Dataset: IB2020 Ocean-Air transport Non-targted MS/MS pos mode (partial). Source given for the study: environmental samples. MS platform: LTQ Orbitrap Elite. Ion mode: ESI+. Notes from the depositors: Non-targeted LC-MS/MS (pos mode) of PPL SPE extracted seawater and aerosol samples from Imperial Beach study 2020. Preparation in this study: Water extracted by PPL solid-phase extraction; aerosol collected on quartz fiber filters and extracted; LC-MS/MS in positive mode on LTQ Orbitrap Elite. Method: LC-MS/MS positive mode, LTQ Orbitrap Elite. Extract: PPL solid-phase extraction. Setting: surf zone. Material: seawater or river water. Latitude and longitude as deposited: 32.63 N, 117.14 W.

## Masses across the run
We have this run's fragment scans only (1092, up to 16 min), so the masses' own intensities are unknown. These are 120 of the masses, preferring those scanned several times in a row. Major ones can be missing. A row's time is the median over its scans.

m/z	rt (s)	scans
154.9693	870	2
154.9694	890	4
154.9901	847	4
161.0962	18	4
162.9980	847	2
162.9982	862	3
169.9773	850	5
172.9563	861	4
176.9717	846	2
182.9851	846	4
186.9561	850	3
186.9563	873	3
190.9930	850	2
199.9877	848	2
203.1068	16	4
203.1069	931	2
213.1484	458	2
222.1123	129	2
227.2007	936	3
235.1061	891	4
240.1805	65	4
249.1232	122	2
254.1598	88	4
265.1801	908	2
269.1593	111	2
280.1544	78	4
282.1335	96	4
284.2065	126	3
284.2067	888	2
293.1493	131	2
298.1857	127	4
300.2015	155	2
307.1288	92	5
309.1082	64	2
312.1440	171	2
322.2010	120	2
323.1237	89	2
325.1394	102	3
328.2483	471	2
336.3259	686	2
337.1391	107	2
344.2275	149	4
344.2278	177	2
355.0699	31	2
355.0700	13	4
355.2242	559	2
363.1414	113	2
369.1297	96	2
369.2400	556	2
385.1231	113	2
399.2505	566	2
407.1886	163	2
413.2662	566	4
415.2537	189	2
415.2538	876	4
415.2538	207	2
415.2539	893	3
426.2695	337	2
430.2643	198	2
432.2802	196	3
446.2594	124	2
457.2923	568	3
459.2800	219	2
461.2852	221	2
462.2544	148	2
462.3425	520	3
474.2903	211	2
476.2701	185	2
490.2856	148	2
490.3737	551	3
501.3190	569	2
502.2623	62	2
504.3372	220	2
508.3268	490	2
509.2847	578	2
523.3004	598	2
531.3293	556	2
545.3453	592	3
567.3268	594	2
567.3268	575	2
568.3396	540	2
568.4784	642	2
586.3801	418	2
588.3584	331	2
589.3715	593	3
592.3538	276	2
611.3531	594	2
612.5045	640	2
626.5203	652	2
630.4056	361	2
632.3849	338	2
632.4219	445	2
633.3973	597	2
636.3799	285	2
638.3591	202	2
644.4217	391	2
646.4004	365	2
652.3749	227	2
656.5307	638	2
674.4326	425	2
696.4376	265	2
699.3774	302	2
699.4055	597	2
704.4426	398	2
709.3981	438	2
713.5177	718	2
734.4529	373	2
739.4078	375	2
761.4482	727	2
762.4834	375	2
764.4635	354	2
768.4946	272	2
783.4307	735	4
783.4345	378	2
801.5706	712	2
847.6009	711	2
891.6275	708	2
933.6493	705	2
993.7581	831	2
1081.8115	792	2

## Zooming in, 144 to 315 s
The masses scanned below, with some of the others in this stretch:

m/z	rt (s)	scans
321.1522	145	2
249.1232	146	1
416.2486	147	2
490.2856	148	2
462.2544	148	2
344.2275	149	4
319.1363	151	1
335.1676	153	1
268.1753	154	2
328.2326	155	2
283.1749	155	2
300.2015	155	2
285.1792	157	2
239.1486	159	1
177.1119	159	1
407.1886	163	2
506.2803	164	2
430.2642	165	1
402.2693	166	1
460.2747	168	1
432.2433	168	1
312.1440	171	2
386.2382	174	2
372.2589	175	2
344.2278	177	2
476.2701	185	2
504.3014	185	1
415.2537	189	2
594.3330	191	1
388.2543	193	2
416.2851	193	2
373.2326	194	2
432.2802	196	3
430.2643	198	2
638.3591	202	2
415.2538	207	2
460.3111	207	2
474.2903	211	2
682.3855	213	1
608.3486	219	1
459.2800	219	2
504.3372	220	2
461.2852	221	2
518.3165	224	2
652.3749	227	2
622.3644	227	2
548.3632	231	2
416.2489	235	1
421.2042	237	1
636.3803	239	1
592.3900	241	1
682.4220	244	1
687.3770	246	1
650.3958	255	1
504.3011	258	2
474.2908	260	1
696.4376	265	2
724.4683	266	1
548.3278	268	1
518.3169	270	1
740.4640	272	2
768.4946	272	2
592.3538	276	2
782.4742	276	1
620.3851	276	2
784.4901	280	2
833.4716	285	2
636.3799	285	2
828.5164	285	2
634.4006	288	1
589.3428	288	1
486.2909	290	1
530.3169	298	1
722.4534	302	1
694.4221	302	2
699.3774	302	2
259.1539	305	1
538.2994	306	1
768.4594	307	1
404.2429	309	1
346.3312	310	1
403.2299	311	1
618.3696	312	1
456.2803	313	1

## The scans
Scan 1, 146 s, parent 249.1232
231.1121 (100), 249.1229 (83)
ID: C13H17N2O3+; most likely C13H16N2O3 as [M+H]+. No structure assigned. A better scan would help confirm this. Estimated probability 0.83.
Peak assignments:
  249.1229: precursor
  231.1121: C13H15N2O2+ loss of H2O

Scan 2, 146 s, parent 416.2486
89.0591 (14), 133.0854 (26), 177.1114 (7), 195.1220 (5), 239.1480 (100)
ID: C17H38NO10+; most likely C17H34O10 as [M+NH4]+. No structure assigned. Estimated probability 0.75.
Peak assignments:
  239.1480: C10H23O6+ loss of C7H15NO4
  195.1220: C8H19O5+
  177.1114: C8H17O4+
  89.0591: C4H9O2+

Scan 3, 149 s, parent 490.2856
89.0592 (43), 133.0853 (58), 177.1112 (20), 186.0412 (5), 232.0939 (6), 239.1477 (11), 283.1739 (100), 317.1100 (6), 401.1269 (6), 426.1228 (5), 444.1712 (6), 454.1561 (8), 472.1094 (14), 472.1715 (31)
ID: Best ion formula, uncertain: C20H44NO12+. The call may need more than this one scan. Estimated probability 0.57.
Peak assignments:
  283.1739: C12H27O7+
  239.1477: C10H23O6+
  177.1112: C8H17O4+
  89.0592: C4H9O2+

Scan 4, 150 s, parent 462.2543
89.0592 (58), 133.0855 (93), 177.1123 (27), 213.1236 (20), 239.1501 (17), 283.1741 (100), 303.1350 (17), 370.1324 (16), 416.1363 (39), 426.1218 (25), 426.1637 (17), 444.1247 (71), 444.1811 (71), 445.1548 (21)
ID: Ion formula C18H40NO12+; adduct and structure open. A better scan would help confirm this.

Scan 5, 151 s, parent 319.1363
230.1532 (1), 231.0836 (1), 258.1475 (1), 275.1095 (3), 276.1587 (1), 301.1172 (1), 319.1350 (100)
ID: Likely calcium adduct ion: CaC12H27N2O3S+. Estimated probability 0.57.

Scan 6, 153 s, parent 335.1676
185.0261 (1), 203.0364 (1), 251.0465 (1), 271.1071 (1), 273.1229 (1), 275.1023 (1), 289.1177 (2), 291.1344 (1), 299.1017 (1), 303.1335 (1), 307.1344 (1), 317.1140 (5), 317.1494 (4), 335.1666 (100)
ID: Ion formula C13H28NaO8+; adduct and structure open. This ion alone may not settle the call.

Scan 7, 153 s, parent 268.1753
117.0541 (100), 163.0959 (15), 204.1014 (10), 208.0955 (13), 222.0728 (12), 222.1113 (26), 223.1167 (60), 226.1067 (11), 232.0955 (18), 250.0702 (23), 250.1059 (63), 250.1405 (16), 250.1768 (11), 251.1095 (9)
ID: C11H26NO6+; most likely C11H22O6 as [M+NH4]+. No structure assigned. Estimated probability 0.90. Class: Carboxylic acids and derivatives. A better scan would help confirm this.
Peak assignments:
  223.1167: C9H19O6+ loss of C2H7N
  163.0959: C7H15O4+ loss of C4H11NO2
  117.0541: C5H9O3+

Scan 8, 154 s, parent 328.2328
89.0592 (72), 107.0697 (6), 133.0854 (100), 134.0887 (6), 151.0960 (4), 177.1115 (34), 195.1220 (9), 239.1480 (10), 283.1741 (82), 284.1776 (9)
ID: C14H34NO7+; most likely C14H30O7 as [M+NH4]+. No structure assigned. Estimated probability 0.90. Class: Organooxygen compounds.
Ranked candidates for C14H30O7 [M+NH4]+:
  61% CCOCCOCCOCCOCCOCCOCCO
  39% none of these
Peak assignments:
  283.1741: C12H27O7+ loss of C2H7N
  239.1480: C10H23O6+ loss of C4H11NO
  195.1220: C8H19O5+ loss of C6H15NO2
  177.1115: C8H17O4+
  151.0960: C6H15O4+ loss of C8H19NO3
  107.0697: C4H11O3+
  89.0592: C4H9O2+

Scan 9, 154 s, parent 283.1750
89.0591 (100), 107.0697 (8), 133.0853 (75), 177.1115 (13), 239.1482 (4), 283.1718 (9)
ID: Putatively Hexaethylene glycol (C12H26O7, [M+H]+): OCCOCCOCCOCCOCCOCCO. Compound class: Organic oxygen compounds / Organooxygen compounds.
Peak assignments:
  283.1718: precursor
  239.1482: C10H23O6+ loss of C2H4O
  177.1115: C8H17O4+ from *CCOCCOCCOCCO
  89.0591: C4H9O2+ from *CCOCCO

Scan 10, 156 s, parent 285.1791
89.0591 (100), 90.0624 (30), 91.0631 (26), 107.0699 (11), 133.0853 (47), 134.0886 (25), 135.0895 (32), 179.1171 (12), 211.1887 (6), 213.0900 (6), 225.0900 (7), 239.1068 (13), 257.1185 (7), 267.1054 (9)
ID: By mass alone: 107.0699 C4H11O3+, 89.0591 C4H9O2+.

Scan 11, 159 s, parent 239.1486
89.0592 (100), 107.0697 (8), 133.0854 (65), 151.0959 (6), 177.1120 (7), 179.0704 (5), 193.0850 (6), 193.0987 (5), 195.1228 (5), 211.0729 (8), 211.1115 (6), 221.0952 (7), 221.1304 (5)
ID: Tentatively pentaethylene glycol, OCCOCCOCCOCCOCCO or a related isomer (C10H22O6, [M+H]+). Estimated probability 0.58.
Ranked candidates for C10H22O6 [M+H]+:
  43% pentaethylene glycol, OCCOCCOCCOCCOCCO
  57% none of these
Peak assignments:
  195.1228: C8H19O5+ loss of C2H4O
  177.1120: C8H17O4+ loss of C2H6O2
  151.0959: C6H15O4+ loss of C4H8O2
  107.0697: C4H11O3+ loss of C6H12O3
  89.0592: C4H9O2+ loss of C6H14O4

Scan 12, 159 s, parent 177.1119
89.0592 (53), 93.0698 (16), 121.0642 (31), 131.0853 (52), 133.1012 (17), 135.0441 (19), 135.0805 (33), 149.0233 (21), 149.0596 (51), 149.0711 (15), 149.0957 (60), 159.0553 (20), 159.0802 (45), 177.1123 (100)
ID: Ion formula C8H17O4+; adduct and structure open.

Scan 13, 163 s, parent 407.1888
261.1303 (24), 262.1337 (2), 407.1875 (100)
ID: C16H32NaO10+; most likely C16H32O10 as [M+Na]+. No structure assigned. Estimated probability 0.88.
Ranked candidates for C16H32O10 [M+Na]+:
  11% CC1OC(OCCOCCOCCOCCOCCO)C(O)C(O)C1O (in silico)
  89% none of these
Peak assignments:
  407.1875: precursor
  261.1303: C10H22NaO6+ loss of C6H10O4

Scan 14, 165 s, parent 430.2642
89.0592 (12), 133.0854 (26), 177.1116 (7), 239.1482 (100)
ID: Best ion formula, uncertain: C18H40NO10+. This ion alone may not settle the call. Estimated probability 0.52.
Peak assignments:
  239.1482: C10H23O6+ loss of C8H17NO4
  177.1116: C8H17O4+
  89.0592: C4H9O2+

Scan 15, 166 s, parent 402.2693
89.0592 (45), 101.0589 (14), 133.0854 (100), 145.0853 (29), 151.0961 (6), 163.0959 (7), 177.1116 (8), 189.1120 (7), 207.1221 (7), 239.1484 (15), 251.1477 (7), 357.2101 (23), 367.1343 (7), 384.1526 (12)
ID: C17H40NO9+; most likely C17H36O9 as [M+NH4]+. No structure assigned. Estimated probability 0.89.
Peak assignments:
  357.2101: C15H33O9+ loss of C2H7N
  239.1484: C10H23O6+ loss of C7H17NO3
  207.1221: C9H19O5+
  189.1120: C9H17O4+
  177.1116: C8H17O4+
  163.0959: C7H15O4+
  151.0961: C6H15O4+
  145.0853: C7H13O3+
  101.0589: C5H9O2+
  89.0592: C4H9O2+

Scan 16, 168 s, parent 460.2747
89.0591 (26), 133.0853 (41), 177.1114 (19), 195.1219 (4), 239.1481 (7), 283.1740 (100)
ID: Best ion formula, uncertain: C19H42NO11+. Estimated probability 0.66.
Ranked candidates for C19H38O11 [M+NH4]+:
  12% O=C(O)CCOCCOCCOCCOCCOCCOCCOCCOCCO
  5% OCCOCCOCCOCCOCCOCCOC1CC(CO)C(O)C(O)C1O (in silico)
  83% none of these
Peak assignments:
  283.1740: C12H27O7+ loss of C7H15NO4
  239.1481: C10H23O6+
  195.1219: C8H19O5+
  177.1114: C8H17O4+
  89.0591: C4H9O2+

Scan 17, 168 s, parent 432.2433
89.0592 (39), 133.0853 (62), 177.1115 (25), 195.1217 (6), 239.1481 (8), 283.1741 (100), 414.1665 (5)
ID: Best ion formula, uncertain: C17H38NO11+. Estimated probability 0.61.
Ranked candidates for C17H34O11 [M+NH4]+:
  9% OCCOCCOCCOCCOCCOCCOC1OCC(O)C(O)C1O (in silico)
  8% O=C(O)OCCOCCOCCOCCOCCOCCOCCOCCO
  4% OCCOCCOCCOCCOCCOCCOC1OC(CO)C(O)C1O (in silico)
  79% none of these
Peak assignments:
  283.1741: C12H27O7+ loss of C5H11NO4
  239.1481: C10H23O6+ loss of C7H15NO5
  195.1217: C8H19O5+
  177.1115: C8H17O4+
  89.0592: C4H9O2+

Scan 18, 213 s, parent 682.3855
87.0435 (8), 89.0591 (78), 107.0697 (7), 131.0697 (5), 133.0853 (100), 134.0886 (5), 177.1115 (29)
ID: C28H60NO17+; most likely C28H56O17 as [M+NH4]+. No structure assigned. Estimated probability 0.94. Class: Organooxygen compounds.
Ranked candidates for C28H56O17 [M+NH4]+:
  16% OCCOCCOCCOCCOCCOCCOCCOCCOCCOCCOCCOC1OC(CO)C(O)C(O)C1O (in silico)
  84% none of these
Peak assignments:
  177.1115: C8H17O4+
  131.0697: C6H11O3+
  107.0697: C4H11O3+
  89.0591: C4H9O2+
  87.0435: C4H7O2+

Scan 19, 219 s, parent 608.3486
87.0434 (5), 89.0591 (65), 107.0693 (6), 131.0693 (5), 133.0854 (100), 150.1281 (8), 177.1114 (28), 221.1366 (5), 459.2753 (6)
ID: C25H54NO15+; most likely C25H50O15 as [M+NH4]+. No structure assigned. Estimated probability 0.91. Class: Organooxygen compounds.
Ranked candidates for C25H50O15 [M+NH4]+:
  13% OCCOCCOCCOCCOCCOCCOCCOCCOCCOCCOC1OCC(O)C(O)C1O (in silico)
  6% OCCOCCOCCOCCOCCOCCOCCOCCOCCOCCOC1OC(CO)C(O)C1O (in silico)
  4% O=C(O)OCCOCCOCCOCCOCCOCCOCCOCCOCCOCCOCCOCCO
  77% none of these
Peak assignments:
  221.1366: C10H21O5+
  177.1114: C8H17O4+
  150.1281: C10H16N+
  131.0693: C6H11O3+
  107.0693: C4H11O3+
  89.0591: C4H9O2+
  87.0434: C4H7O2+

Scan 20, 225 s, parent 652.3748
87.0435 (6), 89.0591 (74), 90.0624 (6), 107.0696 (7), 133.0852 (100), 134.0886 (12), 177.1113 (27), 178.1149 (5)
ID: C27H58NO16+; most likely C27H54O16 as [M+NH4]+. No structure assigned. Estimated probability 0.95. Class: Organooxygen compounds.
Ranked candidates for C27H54O16 [M+NH4]+:
  13% OCCOCCOCCOCCOCCOCCOCCOCCOCCOCCOCCOC1OCC(O)C(O)C1O (in silico)
  3% OCCOCCOCCOCCOCCOCCOCCOCCOCCOCCOCCOC1OC(CO)C(O)C1O (in silico)
  3% COC(=O)C(O)C(O)COCCOCCOCCOCCOCCOCCOCCOCCOCCOCCOCCO (in silico)
  81% none of these
Peak assignments:
  177.1113: C8H17O4+
  107.0696: C4H11O3+
  89.0591: C4H9O2+
  87.0435: C4H7O2+

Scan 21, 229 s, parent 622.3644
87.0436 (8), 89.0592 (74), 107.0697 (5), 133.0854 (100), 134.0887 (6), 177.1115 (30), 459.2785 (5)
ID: C26H56NO15+; most likely C26H52O15 as [M+NH4]+. No structure assigned. Estimated probability 0.73. Class: Organooxygen compounds.
Ranked candidates for C26H52O15 [M+NH4]+:
  10% CC1OC(OCCOCCOCCOCCOCCOCCOCCOCCOCCOCCO)C(O)C(O)C1O (in silico)
  3% OCCOCCOCCOCCOCCOCCOCCOCCOCCOCCOC1CC(O)C(O)C(CO)O1 (in silico)
  87% none of these
Peak assignments:
  459.2785: C20H43O11+ loss of C6H13NO4
  177.1115: C8H17O4+
  107.0697: C4H11O3+
  89.0592: C4H9O2+
  87.0436: C4H7O2+

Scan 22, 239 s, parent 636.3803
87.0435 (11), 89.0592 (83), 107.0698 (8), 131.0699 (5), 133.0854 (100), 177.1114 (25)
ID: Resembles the [M+NH4]+ spectrum of HO-PEG13-OH (OCCOCCOCCOCCOCCOCCOCCOCCOCCOCCOCCOCCOCCO, m/z 608.3852); the precursor differs by +CO. Ion C27H58NO15+, neutral C27H54O15. The formula is firmer than the structure.
Peak assignments:
  177.1114: C8H17O4+
  89.0592: C4H9O2+
  87.0435: C4H7O2+

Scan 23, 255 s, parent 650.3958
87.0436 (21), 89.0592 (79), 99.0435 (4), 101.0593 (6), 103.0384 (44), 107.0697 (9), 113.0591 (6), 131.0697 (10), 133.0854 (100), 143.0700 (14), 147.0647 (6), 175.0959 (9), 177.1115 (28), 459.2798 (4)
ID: C28H60NO15+; most likely C28H56O15 as [M+NH4]+. No structure assigned. Estimated probability 0.96. Class: Carboxylic acids and derivatives.
Ranked candidates for C28H56O15 [M+NH4]+:
  6% CCOC(=O)COCCOCCOCCOCCOCCOCCOCCOCCOCCOCCOCCOCCO (in silico)
  4% COC(=O)CCOCCOCCOCCOCCOCCOCCOCCOCCOCCOCCOCCOCCO
  90% none of these
Peak assignments:
  177.1115: C8H17O4+
  175.0959: C8H15O4+
  147.0647: C6H11O4+
  143.0700: C7H11O3+
  131.0697: C6H11O3+
  113.0591: C6H9O2+
  107.0697: C4H11O3+
  103.0384: C4H7O3+
  101.0593: C5H9O2+
  99.0435: C5H7O2+
  89.0592: C4H9O2+
  87.0436: C4H7O2+

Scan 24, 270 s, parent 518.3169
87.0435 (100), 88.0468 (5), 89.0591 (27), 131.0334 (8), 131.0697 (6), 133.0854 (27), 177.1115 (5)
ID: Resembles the [M+NH4]+ spectrum of undecaethylene glycol (OCCOCCOCCOCCOCCOCCOCCOCCOCCOCCOCCO, m/z 520.3328); the precursor differs by -H2. So [M+NH4]+ of C22H44O12. The link is tentative.
Peak assignments:
  177.1115: C8H17O4+
  131.0697: C6H11O3+
  89.0591: C4H9O2+
  87.0435: C4H7O2+

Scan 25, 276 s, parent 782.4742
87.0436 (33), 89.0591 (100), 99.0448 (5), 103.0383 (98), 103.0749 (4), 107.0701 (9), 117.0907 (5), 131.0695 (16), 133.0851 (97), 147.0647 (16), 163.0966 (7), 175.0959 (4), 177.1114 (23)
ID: C34H72NO18+; most likely C34H68O18 as [M+NH4]+. No structure assigned. Estimated probability 0.94.
Peak assignments:
  177.1114: C8H17O4+
  175.0959: C8H15O4+
  163.0966: C7H15O4+
  147.0647: C6H11O4+
  131.0695: C6H11O3+
  117.0907: C6H13O2+
  107.0701: C4H11O3+
  103.0749: C5H11O2+
  103.0383: C4H7O3+
  89.0591: C4H9O2+
  87.0436: C4H7O2+

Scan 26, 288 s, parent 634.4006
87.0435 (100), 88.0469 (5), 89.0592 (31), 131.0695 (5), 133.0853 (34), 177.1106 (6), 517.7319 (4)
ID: C28H60NO14+; most likely C28H56O14 as [M+NH4]+. No structure assigned. Estimated probability 0.97. Class: Carboxylic acids and derivatives.
Ranked candidates for C28H56O14 [M+NH4]+:
  34% CCOCCOCCOCCOCCOCCOCCOCCOCCOCCOCCOCCOCCOC(C)=O
  32% CC(C)(C)OC(=O)COCCOCCOCCOCCOCCOCCOCCOCCOCCOCCOCCO
  34% none of these
Peak assignments:
  177.1106: C8H17O4+
  131.0695: C6H11O3+
  89.0592: C4H9O2+
  87.0435: C4H7O2+

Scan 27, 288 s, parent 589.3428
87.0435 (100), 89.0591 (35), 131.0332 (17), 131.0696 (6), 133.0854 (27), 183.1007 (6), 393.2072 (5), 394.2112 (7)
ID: C26H53O14+; most likely C26H52O14 as [M+H]+. No structure assigned. Estimated probability 0.90.
Ranked candidates for C26H52O14 [M+H]+:
  19% CC(=O)OCCOCCOCCOCCOCCOCCOCCOCCOCCOCCOCCOCCO (in silico)
  5% COC(=O)CCOCCOCCOCCOCCOCCOCCOCCOCCOCCOCCOCCO
  76% none of these
Peak assignments:
  183.1007: C10H15O3+
  131.0696: C6H11O3+
  131.0332: C5H7O4+
  89.0591: C4H9O2+
  87.0435: C4H7O2+

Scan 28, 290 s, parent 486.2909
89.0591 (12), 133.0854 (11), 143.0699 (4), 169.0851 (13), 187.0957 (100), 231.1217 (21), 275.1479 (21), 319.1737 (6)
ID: C21H44NO11+; most likely C21H40O11 as [M+NH4]+. No structure assigned. Estimated probability 0.95.
Ranked candidates for C21H40O11 [M+NH4]+:
  16% O=C(O)CCCCCC(=O)OCCOCCOCCOCCOCCOCCOCCO (in silico)
  84% none of these
Peak assignments:
  231.1217: C11H19O5+
  187.0957: C9H15O4+
  169.0851: C9H13O3+
  143.0699: C7H11O3+
  89.0591: C4H9O2+

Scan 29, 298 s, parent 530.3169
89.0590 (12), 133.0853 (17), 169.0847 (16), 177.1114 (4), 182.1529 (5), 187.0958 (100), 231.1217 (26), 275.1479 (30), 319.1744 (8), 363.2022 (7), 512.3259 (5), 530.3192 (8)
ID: C23H48NO12+; most likely C23H44O12 as [M+NH4]+. No structure assigned. Estimated probability 0.96.
Ranked candidates for C23H44O12 [M+NH4]+:
  16% O=C(O)CCCCCC(=O)OCCOCCOCCOCCOCCOCCOCCOCCO (in silico)
  84% none of these
Peak assignments:
  530.3192: precursor
  275.1479: C13H23O6+
  231.1217: C11H19O5+
  187.0958: C9H15O4+
  182.1529: C11H20NO+
  177.1114: C8H17O4+
  169.0847: C9H13O3+
  89.0590: C4H9O2+

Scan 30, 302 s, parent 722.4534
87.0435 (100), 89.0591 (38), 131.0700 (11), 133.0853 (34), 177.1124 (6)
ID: C32H68NO16+; most likely C32H64O16 as [M+NH4]+. No structure assigned. Estimated probability 0.92.
Peak assignments:
  177.1124: C8H17O4+
  131.0700: C6H11O3+
  89.0591: C4H9O2+
  87.0435: C4H7O2+

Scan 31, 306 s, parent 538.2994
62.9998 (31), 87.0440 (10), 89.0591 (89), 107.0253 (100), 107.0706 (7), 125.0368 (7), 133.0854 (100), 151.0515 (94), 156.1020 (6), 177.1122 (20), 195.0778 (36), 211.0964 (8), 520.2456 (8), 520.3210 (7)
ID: C22H49ClNO11+; most likely C22H45ClO11 as [M+NH4]+. No structure assigned. Estimated probability 0.94. Class: Organooxygen compounds.
Ranked candidates for C22H45ClO11 [M+NH4]+:
  46% OCCOCCOCCOCCOCCOCCOCCOCCOCCOCCOCCCl
  54% none of these
Peak assignments:
  211.0964: C11H15O4+
  195.0778: C8H16ClO3+
  177.1122: C8H17O4+
  156.1020: C8H14NO2+
  151.0515: C6H12ClO2+
  125.0368: C4H10ClO2+
  107.0706: C4H11O3+
  107.0253: C4H8ClO+
  89.0591: C4H9O2+
  87.0440: C4H7O2+
  62.9998: C2H4Cl+

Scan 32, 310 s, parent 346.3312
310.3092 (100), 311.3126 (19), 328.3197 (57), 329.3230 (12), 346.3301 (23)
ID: C20H44NO3+; most likely C20H43NO3 as [M+H]+. No structure assigned. Estimated probability 0.99.
Peak assignments:
  346.3301: precursor
  328.3197: C20H42NO2+ loss of H2O
  310.3092: C20H40NO+ loss of 2 H2O

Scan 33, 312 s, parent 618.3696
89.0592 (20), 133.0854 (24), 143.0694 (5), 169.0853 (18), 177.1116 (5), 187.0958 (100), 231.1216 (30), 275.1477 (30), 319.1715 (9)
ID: C27H56NO14+; most likely C27H52O14 as [M+NH4]+. No structure assigned. Estimated probability 0.94.
Ranked candidates for C27H52O14 [M+NH4]+:
  16% O=C(O)CCCCCC(=O)OCCOCCOCCOCCOCCOCCOCCOCCOCCOCCO (in silico)
  84% none of these
Peak assignments:
  275.1477: C13H23O6+
  231.1216: C11H19O5+
  187.0958: C9H15O4+
  177.1116: C8H17O4+
  169.0853: C9H13O3+
  143.0694: C7H11O3+
  89.0592: C4H9O2+

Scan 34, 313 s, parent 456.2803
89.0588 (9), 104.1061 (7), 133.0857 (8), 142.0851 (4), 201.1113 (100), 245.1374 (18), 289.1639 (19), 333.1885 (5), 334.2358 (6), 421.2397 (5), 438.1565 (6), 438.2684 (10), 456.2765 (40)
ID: C20H42NO10+; most likely C20H38O10 as [M+NH4]+. No structure assigned. Estimated probability 0.94.
Ranked candidates for C20H38O10 [M+NH4]+:
  18% O=C(O)CCCCCCC(=O)OCCOCCOCCOCCOCCOCCO (in silico)
  82% none of these
Peak assignments:
  456.2765: precursor
  438.2684: C20H40NO9+ loss of H2O
  245.1374: C12H21O5+
  201.1113: C10H17O4+
  89.0588: C4H9O2+

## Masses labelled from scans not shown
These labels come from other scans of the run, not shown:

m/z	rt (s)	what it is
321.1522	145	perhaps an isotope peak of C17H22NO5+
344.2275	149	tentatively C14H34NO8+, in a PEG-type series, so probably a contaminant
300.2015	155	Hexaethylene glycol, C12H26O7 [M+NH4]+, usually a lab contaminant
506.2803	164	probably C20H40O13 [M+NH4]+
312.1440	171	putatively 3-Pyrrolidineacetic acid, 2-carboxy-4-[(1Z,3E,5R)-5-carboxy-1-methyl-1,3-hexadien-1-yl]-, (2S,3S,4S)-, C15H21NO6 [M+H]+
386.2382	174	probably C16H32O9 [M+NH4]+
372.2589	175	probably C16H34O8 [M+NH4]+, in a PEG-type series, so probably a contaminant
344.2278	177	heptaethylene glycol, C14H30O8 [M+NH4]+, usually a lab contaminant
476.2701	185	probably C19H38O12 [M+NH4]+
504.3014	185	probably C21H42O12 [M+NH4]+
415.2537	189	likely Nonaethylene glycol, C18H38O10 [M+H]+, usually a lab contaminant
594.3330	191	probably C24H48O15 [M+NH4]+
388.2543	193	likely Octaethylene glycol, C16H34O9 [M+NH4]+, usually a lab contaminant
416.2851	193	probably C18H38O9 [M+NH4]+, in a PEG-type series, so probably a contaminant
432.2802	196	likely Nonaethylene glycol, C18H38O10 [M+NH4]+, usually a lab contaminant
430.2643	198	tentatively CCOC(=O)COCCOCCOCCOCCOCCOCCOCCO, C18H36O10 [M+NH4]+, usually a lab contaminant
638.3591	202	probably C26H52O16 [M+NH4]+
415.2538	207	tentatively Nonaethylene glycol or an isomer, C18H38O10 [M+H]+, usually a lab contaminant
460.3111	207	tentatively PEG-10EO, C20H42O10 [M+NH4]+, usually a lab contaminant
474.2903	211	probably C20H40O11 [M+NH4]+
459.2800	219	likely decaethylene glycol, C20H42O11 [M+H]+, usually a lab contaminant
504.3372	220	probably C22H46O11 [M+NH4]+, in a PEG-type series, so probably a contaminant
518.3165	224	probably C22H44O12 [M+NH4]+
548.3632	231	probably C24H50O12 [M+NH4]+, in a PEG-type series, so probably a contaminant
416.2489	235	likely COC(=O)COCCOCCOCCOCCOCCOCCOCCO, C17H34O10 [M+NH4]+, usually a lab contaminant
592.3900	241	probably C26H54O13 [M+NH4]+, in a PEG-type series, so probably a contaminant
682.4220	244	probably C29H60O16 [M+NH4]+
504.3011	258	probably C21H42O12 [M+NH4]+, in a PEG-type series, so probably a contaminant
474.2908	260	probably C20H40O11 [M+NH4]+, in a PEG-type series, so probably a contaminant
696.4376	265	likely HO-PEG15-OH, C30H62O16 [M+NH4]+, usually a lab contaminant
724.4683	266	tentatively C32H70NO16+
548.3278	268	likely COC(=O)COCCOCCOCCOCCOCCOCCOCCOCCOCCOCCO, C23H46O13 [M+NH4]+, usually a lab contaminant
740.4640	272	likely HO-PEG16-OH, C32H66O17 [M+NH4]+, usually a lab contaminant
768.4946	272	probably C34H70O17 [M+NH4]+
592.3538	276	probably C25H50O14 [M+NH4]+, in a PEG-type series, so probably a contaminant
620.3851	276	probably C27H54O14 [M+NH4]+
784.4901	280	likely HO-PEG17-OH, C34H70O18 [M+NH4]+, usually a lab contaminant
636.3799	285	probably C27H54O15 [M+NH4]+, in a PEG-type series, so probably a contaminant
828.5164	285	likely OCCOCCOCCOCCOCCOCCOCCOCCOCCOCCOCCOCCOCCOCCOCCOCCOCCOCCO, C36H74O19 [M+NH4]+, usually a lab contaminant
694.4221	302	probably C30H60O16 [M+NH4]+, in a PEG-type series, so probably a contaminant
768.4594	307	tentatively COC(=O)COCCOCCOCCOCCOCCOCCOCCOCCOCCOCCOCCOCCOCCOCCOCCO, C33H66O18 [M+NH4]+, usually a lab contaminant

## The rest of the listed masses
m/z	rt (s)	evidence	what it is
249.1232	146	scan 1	probably C13H16N2O3 [M+H]+
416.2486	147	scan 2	probably C17H34O10 [M+NH4]+
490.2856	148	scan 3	tentatively C20H44NO12+
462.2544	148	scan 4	probably C18H40NO12+
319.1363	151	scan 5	probably a calcium adduct ion
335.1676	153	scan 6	probably C13H28NaO8+
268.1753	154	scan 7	probably C11H22O6 [M+NH4]+
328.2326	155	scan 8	probably C14H30O7 [M+NH4]+, in a PEG-type series, so probably a contaminant
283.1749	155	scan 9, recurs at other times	putatively Hexaethylene glycol, C12H26O7 [M+H]+, usually a lab contaminant (perhaps background, or a peak's tail)
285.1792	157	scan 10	not assigned
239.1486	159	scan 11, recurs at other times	tentatively pentaethylene glycol or an isomer, C10H22O6 [M+H]+, usually a lab contaminant (perhaps background, or a peak's tail)
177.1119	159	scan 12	probably C8H17O4+
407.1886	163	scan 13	probably C16H32O10 [M+Na]+
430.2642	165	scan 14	tentatively C18H40NO10+
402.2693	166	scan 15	probably C17H36O9 [M+NH4]+
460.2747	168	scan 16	tentatively C19H42NO11+
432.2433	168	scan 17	tentatively C17H38NO11+
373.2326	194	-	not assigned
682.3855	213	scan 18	probably C28H56O17 [M+NH4]+
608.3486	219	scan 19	probably C25H50O15 [M+NH4]+
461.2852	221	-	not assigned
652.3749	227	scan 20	probably C27H54O16 [M+NH4]+
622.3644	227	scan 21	probably C26H52O15 [M+NH4]+
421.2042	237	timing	probably [M+Na]+ of the molecule that gives 416.2489 (likely COC(=O)COCCOCCOCCOCCOCCOCCOCCO), usually a lab contaminant
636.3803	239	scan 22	probably C27H54O15 [M+NH4]+
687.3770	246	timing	probably [M+Na]+ of the molecule that gives 682.4220 (C29H60O16)
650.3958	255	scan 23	probably C28H56O15 [M+NH4]+, in a PEG-type series, so probably a contaminant
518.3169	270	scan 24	probably C22H44O12 [M+NH4]+, in a PEG-type series, so probably a contaminant
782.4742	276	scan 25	probably C34H68O18 [M+NH4]+
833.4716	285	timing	probably [M+Na]+ of the molecule that gives 828.5164 (C36H74O19), usually a lab contaminant
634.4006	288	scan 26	probably C28H56O14 [M+NH4]+
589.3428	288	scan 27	probably C26H52O14 [M+H]+
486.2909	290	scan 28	probably C21H40O11 [M+NH4]+
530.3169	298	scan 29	probably C23H44O12 [M+NH4]+
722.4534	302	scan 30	probably C32H64O16 [M+NH4]+
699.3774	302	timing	probably [M+Na]+ of the molecule that gives 694.4221 (C30H60O16), in a PEG-type series, so probably a contaminant
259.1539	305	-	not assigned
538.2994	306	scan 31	probably C22H45ClO11 [M+NH4]+
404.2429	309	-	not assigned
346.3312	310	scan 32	probably C20H43NO3 [M+H]+
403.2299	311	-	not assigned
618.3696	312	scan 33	probably C27H52O14 [M+NH4]+
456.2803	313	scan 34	probably C20H38O10 [M+NH4]+, in a PEG-type series, so probably a contaminant

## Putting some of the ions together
- At 235 s, 2 masses probably come from one molecule, likely COC(=O)COCCOCCOCCOCCOCCOCCOCCO (C17H34O10), usually a lab contaminant: 416.2489 [M+NH4]+ and 421.2042 [M+Na]+.
- At 244 s, 2 masses probably come from one molecule, C29H60O16: 682.4220 [M+NH4]+ and 687.3770 [M+Na]+.
- At 285 s, 2 masses probably come from one molecule, likely OCCOCCOCCOCCOCCOCCOCCOCCOCCOCCOCCOCCOCCOCCOCCOCCOCCOCCO (C36H74O19), usually a lab contaminant: 828.5164 [M+NH4]+ and 833.4716 [M+Na]+.
- At 302 s, 2 masses probably come from one molecule, C30H60O16, in a PEG-type series, so probably a contaminant: 694.4221 [M+NH4]+ and 699.3774 [M+Na]+.